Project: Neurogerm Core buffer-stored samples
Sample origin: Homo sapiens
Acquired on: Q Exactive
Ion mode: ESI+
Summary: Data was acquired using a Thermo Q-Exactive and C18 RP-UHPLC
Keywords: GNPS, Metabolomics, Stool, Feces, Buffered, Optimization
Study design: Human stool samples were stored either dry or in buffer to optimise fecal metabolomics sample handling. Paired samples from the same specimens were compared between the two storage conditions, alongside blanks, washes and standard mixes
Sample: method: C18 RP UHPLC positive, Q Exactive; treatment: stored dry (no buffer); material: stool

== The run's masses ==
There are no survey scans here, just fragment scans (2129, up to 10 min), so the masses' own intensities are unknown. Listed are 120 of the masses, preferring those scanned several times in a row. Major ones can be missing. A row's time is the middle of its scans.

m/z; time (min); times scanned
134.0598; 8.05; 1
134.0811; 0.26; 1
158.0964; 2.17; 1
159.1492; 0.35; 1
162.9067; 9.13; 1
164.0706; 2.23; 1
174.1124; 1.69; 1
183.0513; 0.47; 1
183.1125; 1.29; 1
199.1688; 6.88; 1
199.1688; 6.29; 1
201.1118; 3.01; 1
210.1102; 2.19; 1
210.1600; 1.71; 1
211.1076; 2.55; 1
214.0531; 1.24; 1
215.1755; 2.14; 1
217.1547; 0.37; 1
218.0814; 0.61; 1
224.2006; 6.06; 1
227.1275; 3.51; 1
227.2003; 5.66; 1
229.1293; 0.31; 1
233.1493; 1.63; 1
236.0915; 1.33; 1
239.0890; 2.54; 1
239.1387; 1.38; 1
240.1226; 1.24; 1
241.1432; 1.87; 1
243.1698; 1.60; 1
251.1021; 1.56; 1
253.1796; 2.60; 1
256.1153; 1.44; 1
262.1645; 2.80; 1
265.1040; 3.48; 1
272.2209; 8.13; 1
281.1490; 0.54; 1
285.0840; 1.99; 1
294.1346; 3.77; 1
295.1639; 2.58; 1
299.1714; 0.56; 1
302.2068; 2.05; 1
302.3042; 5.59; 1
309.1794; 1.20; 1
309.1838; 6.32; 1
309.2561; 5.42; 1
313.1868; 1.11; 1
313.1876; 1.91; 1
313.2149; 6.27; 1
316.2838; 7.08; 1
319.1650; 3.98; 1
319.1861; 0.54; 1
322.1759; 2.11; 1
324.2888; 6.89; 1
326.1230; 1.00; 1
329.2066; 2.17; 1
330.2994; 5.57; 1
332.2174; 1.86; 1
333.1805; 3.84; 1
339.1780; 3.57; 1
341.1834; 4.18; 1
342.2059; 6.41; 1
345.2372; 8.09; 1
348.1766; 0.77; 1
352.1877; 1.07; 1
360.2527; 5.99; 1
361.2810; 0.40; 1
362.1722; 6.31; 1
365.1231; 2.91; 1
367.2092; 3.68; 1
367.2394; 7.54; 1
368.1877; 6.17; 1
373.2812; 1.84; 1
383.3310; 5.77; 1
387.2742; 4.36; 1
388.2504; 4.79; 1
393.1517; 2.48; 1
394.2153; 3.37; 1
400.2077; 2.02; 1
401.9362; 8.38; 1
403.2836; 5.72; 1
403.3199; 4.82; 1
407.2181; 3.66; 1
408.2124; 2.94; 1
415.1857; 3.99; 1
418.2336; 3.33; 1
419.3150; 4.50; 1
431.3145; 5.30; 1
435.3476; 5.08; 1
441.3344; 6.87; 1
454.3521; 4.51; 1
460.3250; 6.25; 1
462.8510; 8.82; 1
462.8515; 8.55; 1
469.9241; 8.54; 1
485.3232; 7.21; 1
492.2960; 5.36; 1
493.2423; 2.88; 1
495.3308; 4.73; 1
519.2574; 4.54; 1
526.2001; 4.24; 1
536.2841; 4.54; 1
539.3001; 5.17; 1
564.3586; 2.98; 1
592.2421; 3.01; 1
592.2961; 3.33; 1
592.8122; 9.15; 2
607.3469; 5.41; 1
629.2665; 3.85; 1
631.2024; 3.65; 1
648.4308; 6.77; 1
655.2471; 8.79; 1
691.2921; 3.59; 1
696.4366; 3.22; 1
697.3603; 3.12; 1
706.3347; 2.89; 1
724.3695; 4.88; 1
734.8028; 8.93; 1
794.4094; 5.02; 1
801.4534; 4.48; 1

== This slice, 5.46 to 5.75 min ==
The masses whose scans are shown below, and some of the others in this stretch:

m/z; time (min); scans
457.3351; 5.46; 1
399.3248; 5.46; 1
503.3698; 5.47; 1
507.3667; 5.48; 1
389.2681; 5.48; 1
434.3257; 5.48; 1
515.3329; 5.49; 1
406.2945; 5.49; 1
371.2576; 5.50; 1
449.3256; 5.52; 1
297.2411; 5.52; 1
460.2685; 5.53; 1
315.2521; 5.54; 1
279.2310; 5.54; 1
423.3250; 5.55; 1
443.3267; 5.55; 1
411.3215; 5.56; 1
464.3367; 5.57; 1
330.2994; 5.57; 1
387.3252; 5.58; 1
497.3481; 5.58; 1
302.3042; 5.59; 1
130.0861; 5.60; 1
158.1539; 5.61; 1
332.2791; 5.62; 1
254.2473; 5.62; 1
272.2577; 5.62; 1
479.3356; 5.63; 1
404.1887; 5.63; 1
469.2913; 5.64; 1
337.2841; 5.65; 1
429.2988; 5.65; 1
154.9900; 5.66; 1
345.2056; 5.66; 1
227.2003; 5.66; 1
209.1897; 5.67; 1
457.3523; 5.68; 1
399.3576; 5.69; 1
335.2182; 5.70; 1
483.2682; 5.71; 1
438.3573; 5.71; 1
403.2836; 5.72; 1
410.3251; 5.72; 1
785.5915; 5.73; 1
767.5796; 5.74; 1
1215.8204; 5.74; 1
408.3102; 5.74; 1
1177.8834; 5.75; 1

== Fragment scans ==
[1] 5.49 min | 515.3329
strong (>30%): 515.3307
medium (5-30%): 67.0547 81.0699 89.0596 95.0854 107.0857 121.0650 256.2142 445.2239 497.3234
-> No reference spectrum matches. Formula: undetermined. Losses from the precursor: H2O to 497.3234. Fragments with one fitting formula: 121.0650 C8H9O+, 107.0857 C8H11+, 95.0854 C7H11+, 89.0596 C4H9O2+, 81.0699 C6H9+, 67.0547 C5H7+. Possible markers: 89.0596 (polyethylene glycol unit).

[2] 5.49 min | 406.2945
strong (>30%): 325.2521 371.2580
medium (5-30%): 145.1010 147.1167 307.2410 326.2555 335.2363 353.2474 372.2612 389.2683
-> Ion formula C24H40NO4+; adduct and structure open. (p = 1.00). Class: Steroids and steroid derivatives.
Peak formulas, by exact mass:
  145.1010: C11H13+
  147.1167: C11H15+
  307.2410: C23H31+
  325.2521: C23H33O+
  335.2363: C24H31O+
  353.2474: C24H33O2+
  371.2580: C24H35O3+
  389.2683: C24H37O4+

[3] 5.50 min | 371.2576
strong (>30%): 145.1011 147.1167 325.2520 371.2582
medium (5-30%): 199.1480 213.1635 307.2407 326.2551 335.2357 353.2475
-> Ion formula C24H35O3+; adduct and structure open. (p = 1.00).
Peak formulas, by exact mass:
  145.1011: C11H13+
  147.1167: C11H15+
  199.1480: C15H19+
  213.1635: C16H21+
  307.2407: C23H31+
  325.2520: C23H33O+
  335.2357: C24H31O+
  353.2475: C24H33O2+
  371.2582: C24H35O3+ precursor

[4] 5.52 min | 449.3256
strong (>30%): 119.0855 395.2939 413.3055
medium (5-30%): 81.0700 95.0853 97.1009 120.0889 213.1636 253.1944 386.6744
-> Ion formula C27H45O5+; adduct and structure open. (p = 0.99).
Peak formulas, by exact mass:
  81.0700: C6H9+
  95.0853: C7H11+
  97.1009: C7H13+
  119.0855: C9H11+
  213.1636: C16H21+
  395.2939: C27H39O2+
  413.3055: C27H41O3+

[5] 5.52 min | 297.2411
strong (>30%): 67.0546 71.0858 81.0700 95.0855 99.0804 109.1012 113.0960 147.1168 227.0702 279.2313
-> Ion formula C18H33O3+; adduct and structure open. (p = 1.00).
Peak formulas, by exact mass:
  67.0546: C5H7+
  71.0858: C5H11+
  81.0700: C6H9+
  95.0855: C7H11+
  99.0804: C6H11O+
  109.1012: C8H13+
  113.0960: C7H13O+
  147.1168: C11H15+
  279.2313: C18H31O2+

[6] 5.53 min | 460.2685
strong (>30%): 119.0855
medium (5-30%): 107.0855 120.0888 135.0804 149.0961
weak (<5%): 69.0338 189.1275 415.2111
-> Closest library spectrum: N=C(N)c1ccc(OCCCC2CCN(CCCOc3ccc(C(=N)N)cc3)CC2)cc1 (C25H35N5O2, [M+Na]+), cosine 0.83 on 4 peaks; too weak to name it. Formula: undetermined. Fragments with one fitting formula: 149.0961 C10H13O+, 135.0804 C9H11O+, 119.0855 C9H11+, 107.0855 C8H11+.

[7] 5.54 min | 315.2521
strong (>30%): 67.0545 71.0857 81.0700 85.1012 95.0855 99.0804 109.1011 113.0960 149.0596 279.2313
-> Likely formula C18H34O4 ([M+H]+, ion C18H35O4+). (p = 0.93). Class: Fatty Acyls.
Peak formulas, by exact mass:
  67.0545: C5H7+
  71.0857: C5H11+
  81.0700: C6H9+
  85.1012: C6H13+
  95.0855: C7H11+
  99.0804: C6H11O+
  109.1011: C8H13+
  113.0960: C7H13O+
  279.2313: C18H31O2+

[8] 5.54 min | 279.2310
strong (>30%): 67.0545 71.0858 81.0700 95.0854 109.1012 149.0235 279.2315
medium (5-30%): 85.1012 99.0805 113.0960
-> Elutes with scan 7, and the two masses fit one molecule, C18H34O4, as [M+H]+ there and [M+H-2H2O]+ here. So this ion is probably C18H31O2+.
Peak formulas, by exact mass:
  67.0545: C5H7+
  71.0858: C5H11+
  81.0700: C6H9+
  85.1012: C6H13+
  95.0854: C7H11+
  99.0805: C6H11O+
  109.1012: C8H13+
  113.0960: C7H13O+
  279.2315: C18H31O2+ precursor

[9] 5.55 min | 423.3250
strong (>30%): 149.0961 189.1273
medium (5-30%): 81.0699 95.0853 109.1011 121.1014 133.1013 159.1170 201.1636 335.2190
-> Ion formula C29H43O2+; adduct and structure open. (p = 0.99).
Peak formulas, by exact mass:
  81.0699: C6H9+
  95.0853: C7H11+
  109.1011: C8H13+
  121.1014: C9H13+
  133.1013: C10H13+
  149.0961: C10H13O+
  159.1170: C12H15+
  189.1273: C13H17O+
  201.1636: C15H21+

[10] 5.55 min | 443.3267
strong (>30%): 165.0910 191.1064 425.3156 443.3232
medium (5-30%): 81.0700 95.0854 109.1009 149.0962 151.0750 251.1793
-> Likely formula C27H42N2O3 ([M+H]+, ion C27H43N2O3+). (p = 0.70).
Peak formulas, by exact mass:
  81.0700: C6H9+
  95.0854: C7H11+
  109.1009: C8H13+
  149.0962: C10H13O+
  151.0750: C9H11O2+
  165.0910: C10H13O2+
  191.1064: C12H15O2+
  251.1793: C19H23+
  425.3156: C27H41N2O2+
  443.3232: C27H43N2O3+ precursor

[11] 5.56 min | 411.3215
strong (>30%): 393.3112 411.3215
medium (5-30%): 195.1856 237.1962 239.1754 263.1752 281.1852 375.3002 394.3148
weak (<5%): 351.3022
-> Likely formula C23H42N2O4 ([M+H]+, ion C23H43N2O4+). (p = 0.78).
Peak formulas, by exact mass:
  195.1856: C12H23N2+
  237.1962: C14H25N2O+
  239.1754: C13H23N2O2+
  281.1852: C15H25N2O3+
  351.3022: C21H39N2O2+
  375.3002: C23H39N2O2+
  393.3112: C23H41N2O3+
  411.3215: C23H43N2O4+ precursor

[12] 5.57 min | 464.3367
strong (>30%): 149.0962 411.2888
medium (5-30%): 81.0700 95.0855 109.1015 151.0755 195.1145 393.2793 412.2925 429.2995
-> Likely formula C27H42O5 ([M+NH4]+, ion C27H46NO5+). (p = 0.82). Class: Steroids and steroid derivatives.
Peak formulas, by exact mass:
  81.0700: C6H9+
  95.0855: C7H11+
  109.1015: C8H13+
  149.0962: C10H13O+
  151.0755: C9H11O2+
  393.2793: C27H37O2+
  411.2888: C27H39O3+
  429.2995: C27H41O4+

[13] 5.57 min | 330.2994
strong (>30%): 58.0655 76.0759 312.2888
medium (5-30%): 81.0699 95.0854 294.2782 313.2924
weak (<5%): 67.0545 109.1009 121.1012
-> Level 3: related to the [M+H]+ ion of 3-hydroxyhexadecanoyl homoserine, CCCCCCCCCCCCCC(O)CC(=O)NC(CCO)C(=O)O, with -CO2 (-43.9898 Da). That gives C19H39NO3 ([M+H]+). The link is tentative.
Peak formulas, by exact mass:
  58.0655: C3H8N+
  67.0545: C5H7+
  76.0759: C3H10NO+
  81.0699: C6H9+
  95.0854: C7H11+
  109.1009: C8H13+
  121.1012: C9H13+
  294.2782: C19H36NO+
  312.2888: C19H38NO2+

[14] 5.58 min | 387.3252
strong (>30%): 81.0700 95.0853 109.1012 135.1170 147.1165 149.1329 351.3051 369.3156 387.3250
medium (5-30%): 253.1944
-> Ion formula C26H43O2+; adduct and structure open. (p = 0.99).
Peak formulas, by exact mass:
  81.0700: C6H9+
  95.0853: C7H11+
  109.1012: C8H13+
  135.1170: C10H15+
  147.1165: C11H15+
  149.1329: C11H17+
  351.3051: C26H39+
  369.3156: C26H41O+
  387.3250: C26H43O2+ precursor

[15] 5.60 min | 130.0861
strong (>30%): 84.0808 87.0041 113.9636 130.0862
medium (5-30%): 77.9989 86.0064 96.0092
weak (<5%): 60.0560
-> Ion formula probably C6H12NO2+. May be an in-source fragment. Much of the strong signal is not assigned to this ion.

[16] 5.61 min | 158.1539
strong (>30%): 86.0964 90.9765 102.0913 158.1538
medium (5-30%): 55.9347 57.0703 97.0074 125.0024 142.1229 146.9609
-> Likely formula C9H19NO ([M+H]+, ion C9H20NO+).

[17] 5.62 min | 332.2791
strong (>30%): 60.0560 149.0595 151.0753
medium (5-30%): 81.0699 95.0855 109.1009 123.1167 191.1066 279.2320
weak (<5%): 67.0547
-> Comes out with scan 7, and together they fit one molecule, C18H34O4, as [M+H]+ there and [M+NH4]+ here. So this ion is probably C18H38NO4+.
Peak formulas, by exact mass:
  67.0547: C5H7+
  81.0699: C6H9+
  95.0855: C7H11+
  109.1009: C8H13+
  123.1167: C9H15+
  151.0753: C9H11O2+
  279.2320: C18H31O2+

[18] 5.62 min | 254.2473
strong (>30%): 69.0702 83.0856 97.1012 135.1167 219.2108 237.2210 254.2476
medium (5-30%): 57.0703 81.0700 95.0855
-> Ion formula C16H32NO+; adduct and structure open. (p = 1.00).
Peak formulas, by exact mass:
  57.0703: C4H9+
  69.0702: C5H9+
  81.0700: C6H9+
  83.0856: C6H11+
  95.0855: C7H11+
  97.1012: C7H13+
  135.1167: C10H15+
  219.2108: C16H27+
  237.2210: C16H29O+
  254.2476: C16H32NO+ precursor

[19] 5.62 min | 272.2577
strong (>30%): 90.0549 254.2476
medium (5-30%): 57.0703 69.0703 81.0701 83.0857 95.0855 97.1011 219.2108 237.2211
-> Ion formula C16H34NO2+; adduct and structure open. (p = 1.00).
Peak formulas, by exact mass:
  57.0703: C4H9+
  69.0703: C5H9+
  81.0701: C6H9+
  83.0857: C6H11+
  95.0855: C7H11+
  97.1011: C7H13+
  219.2108: C16H27+
  237.2211: C16H29O+
  254.2476: C16H32NO+

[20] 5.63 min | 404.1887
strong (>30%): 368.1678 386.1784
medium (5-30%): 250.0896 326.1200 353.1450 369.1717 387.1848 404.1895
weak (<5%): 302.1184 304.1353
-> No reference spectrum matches. Formula: undetermined. Losses from the precursor: H2O to 386.1784, 2 H2O to 368.1678.

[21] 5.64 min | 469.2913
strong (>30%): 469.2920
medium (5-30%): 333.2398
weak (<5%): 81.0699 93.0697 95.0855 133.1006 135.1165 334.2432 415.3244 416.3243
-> Appears at about the same time as scan 12, and the two masses fit one molecule, C27H42O5, as [M+NH4]+ there and [M+Na]+ here. That would make the ion C27H42NaO5+.
Peak formulas, by exact mass:
  81.0699: C6H9+
  93.0697: C7H9+
  95.0855: C7H11+
  133.1006: C10H13+
  135.1165: C10H15+
  333.2398: C19H34NaO3+
  469.2920: C27H42NaO5+ precursor

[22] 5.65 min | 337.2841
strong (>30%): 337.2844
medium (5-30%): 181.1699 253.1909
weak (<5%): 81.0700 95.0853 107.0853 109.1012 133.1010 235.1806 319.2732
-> Ion formula C20H37N2O2+; adduct and structure open. (p = 0.97).
Peak formulas, by exact mass:
  81.0700: C6H9+
  95.0853: C7H11+
  107.0853: C8H11+
  109.1012: C8H13+
  133.1010: C10H13+
  181.1699: C11H21N2+
  235.1806: C14H23N2O+
  253.1909: C14H25N2O2+
  319.2732: C20H35N2O+
  337.2844: C20H37N2O2+ precursor

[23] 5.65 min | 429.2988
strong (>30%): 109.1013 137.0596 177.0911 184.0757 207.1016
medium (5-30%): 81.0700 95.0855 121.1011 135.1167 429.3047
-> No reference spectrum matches. Formula: undetermined. Fragments with one fitting formula: 135.1167 C10H15+, 121.1011 C9H13+, 109.1013 C8H13+, 95.0855 C7H11+, 81.0700 C6H9+.

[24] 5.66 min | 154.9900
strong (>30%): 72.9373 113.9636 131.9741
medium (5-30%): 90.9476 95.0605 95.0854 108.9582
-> Reads as inorganic or metal-containing ion. (p = 0.80)

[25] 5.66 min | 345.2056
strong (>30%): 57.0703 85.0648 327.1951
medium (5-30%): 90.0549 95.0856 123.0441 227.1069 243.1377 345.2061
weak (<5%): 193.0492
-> Ion formula C21H29O4+; adduct and structure open. (p = 1.00).
Peak formulas, by exact mass:
  57.0703: C4H9+
  85.0648: C5H9O+
  95.0856: C7H11+
  123.0441: C7H7O2+
  193.0492: C10H9O4+
  227.1069: C15H15O2+
  243.1377: C16H19O2+
  327.1951: C21H27O3+
  345.2061: C21H29O4+ precursor

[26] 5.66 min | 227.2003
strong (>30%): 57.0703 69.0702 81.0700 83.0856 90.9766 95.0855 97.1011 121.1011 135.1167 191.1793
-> Ion formula C14H27O2+; adduct and structure open. (p = 1.00).
Peak formulas, by exact mass:
  57.0703: C4H9+
  69.0702: C5H9+
  81.0700: C6H9+
  83.0856: C6H11+
  95.0855: C7H11+
  97.1011: C7H13+
  121.1011: C9H13+
  191.1793: C14H23+

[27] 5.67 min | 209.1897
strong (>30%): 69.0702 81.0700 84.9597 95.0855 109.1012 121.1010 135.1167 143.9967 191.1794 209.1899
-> Ion formula C14H25O+; adduct and structure open. (p = 1.00).
Peak formulas, by exact mass:
  69.0702: C5H9+
  81.0700: C6H9+
  95.0855: C7H11+
  109.1012: C8H13+
  121.1010: C9H13+
  135.1167: C10H15+
  191.1794: C14H23+
  209.1899: C14H25O+ precursor

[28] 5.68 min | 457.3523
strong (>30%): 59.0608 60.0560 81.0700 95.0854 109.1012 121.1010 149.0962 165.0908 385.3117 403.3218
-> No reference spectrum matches. Formula: undetermined. Losses from the precursor: 3 H2O to 403.3218. Fragments with one fitting formula: 149.0962 C10H13O+, 121.1010 C9H13+, 109.1012 C8H13+, 95.0854 C7H11+, 81.0700 C6H9+, 59.0608 C2H7N2+.

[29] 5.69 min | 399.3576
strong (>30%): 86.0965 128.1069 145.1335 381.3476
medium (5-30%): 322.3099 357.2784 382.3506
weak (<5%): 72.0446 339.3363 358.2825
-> Likely formula C23H46N2O3 ([M+H]+, ion C23H47N2O3+). (p = 0.99).
Peak formulas, by exact mass:
  86.0965: C5H12N+
  128.1069: C7H14NO+
  145.1335: C7H17N2O+
  322.3099: C21H40NO+
  339.3363: C21H43N2O+
  381.3476: C23H45N2O2+

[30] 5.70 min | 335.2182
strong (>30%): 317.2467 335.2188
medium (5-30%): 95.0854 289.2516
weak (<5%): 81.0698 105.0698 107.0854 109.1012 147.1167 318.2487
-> Likely formula C18H32O4 ([M+Na]+, ion C18H32NaO4+).

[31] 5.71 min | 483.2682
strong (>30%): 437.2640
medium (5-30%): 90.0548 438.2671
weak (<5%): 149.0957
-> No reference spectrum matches. Formula: undetermined. Losses from the precursor: CH2O2 to 437.2640. Fragments with one fitting formula: 90.0548 C3H8NO2+.

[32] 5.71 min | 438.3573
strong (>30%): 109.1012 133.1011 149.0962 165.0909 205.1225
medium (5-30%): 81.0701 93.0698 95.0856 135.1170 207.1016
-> Ion formula probably C26H48NO4+. (p = 0.84).
Peak formulas, by exact mass:
  81.0701: C6H9+
  93.0698: C7H9+
  95.0856: C7H11+
  109.1012: C8H13+
  133.1011: C10H13+
  135.1170: C10H15+
  149.0962: C10H13O+
  165.0909: C10H13O2+
  205.1225: C13H17O2+
  207.1016: C12H15O3+
Chance of each structure for C26H44O4 [M+NH4]+:
  Obeticholic acid, CCC1C(O)C2C3CCC(C(C)CCC(=O)O)C3(C)CCC2C2(C)CCC(O)CC12 (0.07)
  CCOC(=O)CCC(C)C1CCC2C3CC(O)C4CC(O)CCC4(C)C3CCC12C (0.04)
  none of these (0.89)

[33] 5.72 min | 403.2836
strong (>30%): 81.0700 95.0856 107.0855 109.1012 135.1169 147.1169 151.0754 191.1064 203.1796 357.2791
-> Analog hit: ChenoDeoxyCholic acid | CC(CCC(=O)O)C1CCC2C3C(O)CC4CC(O)CCC4(C)C3CCC12C | [M+H-H2O]+ | delta +27.9949 | +CO. Ion formula C25H39O4+. The scaffold is a hypothesis.
Peak formulas, by exact mass:
  81.0700: C6H9+
  95.0856: C7H11+
  107.0855: C8H11+
  109.1012: C8H13+
  135.1169: C10H15+
  147.1169: C11H15+
  191.1064: C12H15O2+
  203.1796: C15H23+
  357.2791: C24H37O2+

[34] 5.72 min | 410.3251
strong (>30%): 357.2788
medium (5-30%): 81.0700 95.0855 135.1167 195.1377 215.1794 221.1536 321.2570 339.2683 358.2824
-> ChenoDeoxyCholic acid, CC(CCC(=O)O)C1CCC2C3C(O)CC4CC(O)CCC4(C)C3CCC12C or a close isomer (C24H40O4, [M+NH4]+). (p = 0.91).
Peak formulas, by exact mass:
  81.0700: C6H9+
  95.0855: C7H11+
  135.1167: C10H15+
  195.1377: C12H19O2+
  215.1794: C16H23+
  221.1536: C14H21O2+
  321.2570: C24H33+
  339.2683: C24H35O+
  357.2788: C24H37O2+

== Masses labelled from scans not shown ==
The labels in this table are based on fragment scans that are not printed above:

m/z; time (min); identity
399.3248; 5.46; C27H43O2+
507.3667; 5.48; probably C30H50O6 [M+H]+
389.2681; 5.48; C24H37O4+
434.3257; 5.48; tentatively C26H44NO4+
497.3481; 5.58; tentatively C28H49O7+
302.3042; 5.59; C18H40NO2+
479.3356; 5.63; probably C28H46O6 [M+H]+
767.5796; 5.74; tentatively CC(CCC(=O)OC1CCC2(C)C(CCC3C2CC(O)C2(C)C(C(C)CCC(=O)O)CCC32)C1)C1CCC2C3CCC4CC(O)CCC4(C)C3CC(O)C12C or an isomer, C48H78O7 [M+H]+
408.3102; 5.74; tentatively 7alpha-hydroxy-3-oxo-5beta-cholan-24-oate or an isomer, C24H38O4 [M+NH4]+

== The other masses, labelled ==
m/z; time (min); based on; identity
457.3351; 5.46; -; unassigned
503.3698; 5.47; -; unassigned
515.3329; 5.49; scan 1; unassigned
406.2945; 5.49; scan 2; C24H40NO4+
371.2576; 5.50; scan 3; C24H35O3+
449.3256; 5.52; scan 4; C27H45O5+
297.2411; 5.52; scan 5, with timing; probably [M+H-H2O]+ of the molecule that gives 315.2521 (C18H34O4)
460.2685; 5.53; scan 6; unassigned
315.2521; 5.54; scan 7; probably C18H34O4 [M+H]+
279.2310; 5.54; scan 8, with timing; probably [M+H-2H2O]+ of the molecule that gives 315.2521 (C18H34O4)
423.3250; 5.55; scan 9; C29H43O2+
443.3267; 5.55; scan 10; probably C27H42N2O3 [M+H]+
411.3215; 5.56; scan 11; probably C23H42N2O4 [M+H]+
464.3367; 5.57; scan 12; probably C27H42O5 [M+NH4]+
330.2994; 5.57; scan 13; probably C19H39NO3 [M+H]+
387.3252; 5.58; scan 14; C26H43O2+
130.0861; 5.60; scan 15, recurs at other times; tentatively C6H12NO2+ (the spectrum may be mixed) (perhaps background, or a peak's tail)
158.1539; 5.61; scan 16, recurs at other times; probably C9H19NO [M+H]+ (perhaps background, or a peak's tail)
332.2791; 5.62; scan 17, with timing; probably [M+NH4]+ of the molecule that gives 315.2521 (C18H34O4)
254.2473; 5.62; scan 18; C16H32NO+
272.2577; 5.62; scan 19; C16H34NO2+
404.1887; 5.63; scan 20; unassigned
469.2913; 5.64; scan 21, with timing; probably [M+Na]+ of the molecule that gives 464.3367 (C27H42O5)
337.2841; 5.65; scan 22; C20H37N2O2+
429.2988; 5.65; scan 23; unassigned
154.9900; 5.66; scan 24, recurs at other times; probably an inorganic or metal-containing ion (perhaps background, or a peak's tail)
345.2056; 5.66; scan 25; C21H29O4+
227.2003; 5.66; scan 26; C14H27O2+
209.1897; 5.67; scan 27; C14H25O+
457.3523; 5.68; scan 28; unassigned
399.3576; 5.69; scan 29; probably C23H46N2O3 [M+H]+
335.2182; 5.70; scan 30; probably C18H32O4 [M+Na]+
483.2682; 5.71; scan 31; unassigned
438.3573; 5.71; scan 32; tentatively C26H48NO4+
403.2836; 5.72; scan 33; C25H39O4+
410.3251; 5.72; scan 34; ChenoDeoxyCholic acid or an isomer, C24H40O4 [M+NH4]+
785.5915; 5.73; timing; probably [2M+H]+ of the molecule that gives 410.3251 (ChenoDeoxyCholic acid or an isomer)
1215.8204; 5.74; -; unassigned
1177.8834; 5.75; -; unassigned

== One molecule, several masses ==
- At 5.54 min, 4 masses probably come from one molecule, C18H34O4: 315.2521 [M+H]+, 332.2791 [M+NH4]+, 297.2411 [M+H-H2O]+ and 279.2310 [M+H-2H2O]+.
- At 5.57 min, 2 masses probably come from one molecule, C27H42O5: 464.3367 [M+NH4]+ and 469.2913 [M+Na]+.
- At 5.72 min, 2 masses probably come from one molecule, ChenoDeoxyCholic acid or an isomer (C24H40O4): 410.3251 [M+NH4]+ and 785.5915 [2M+H]+.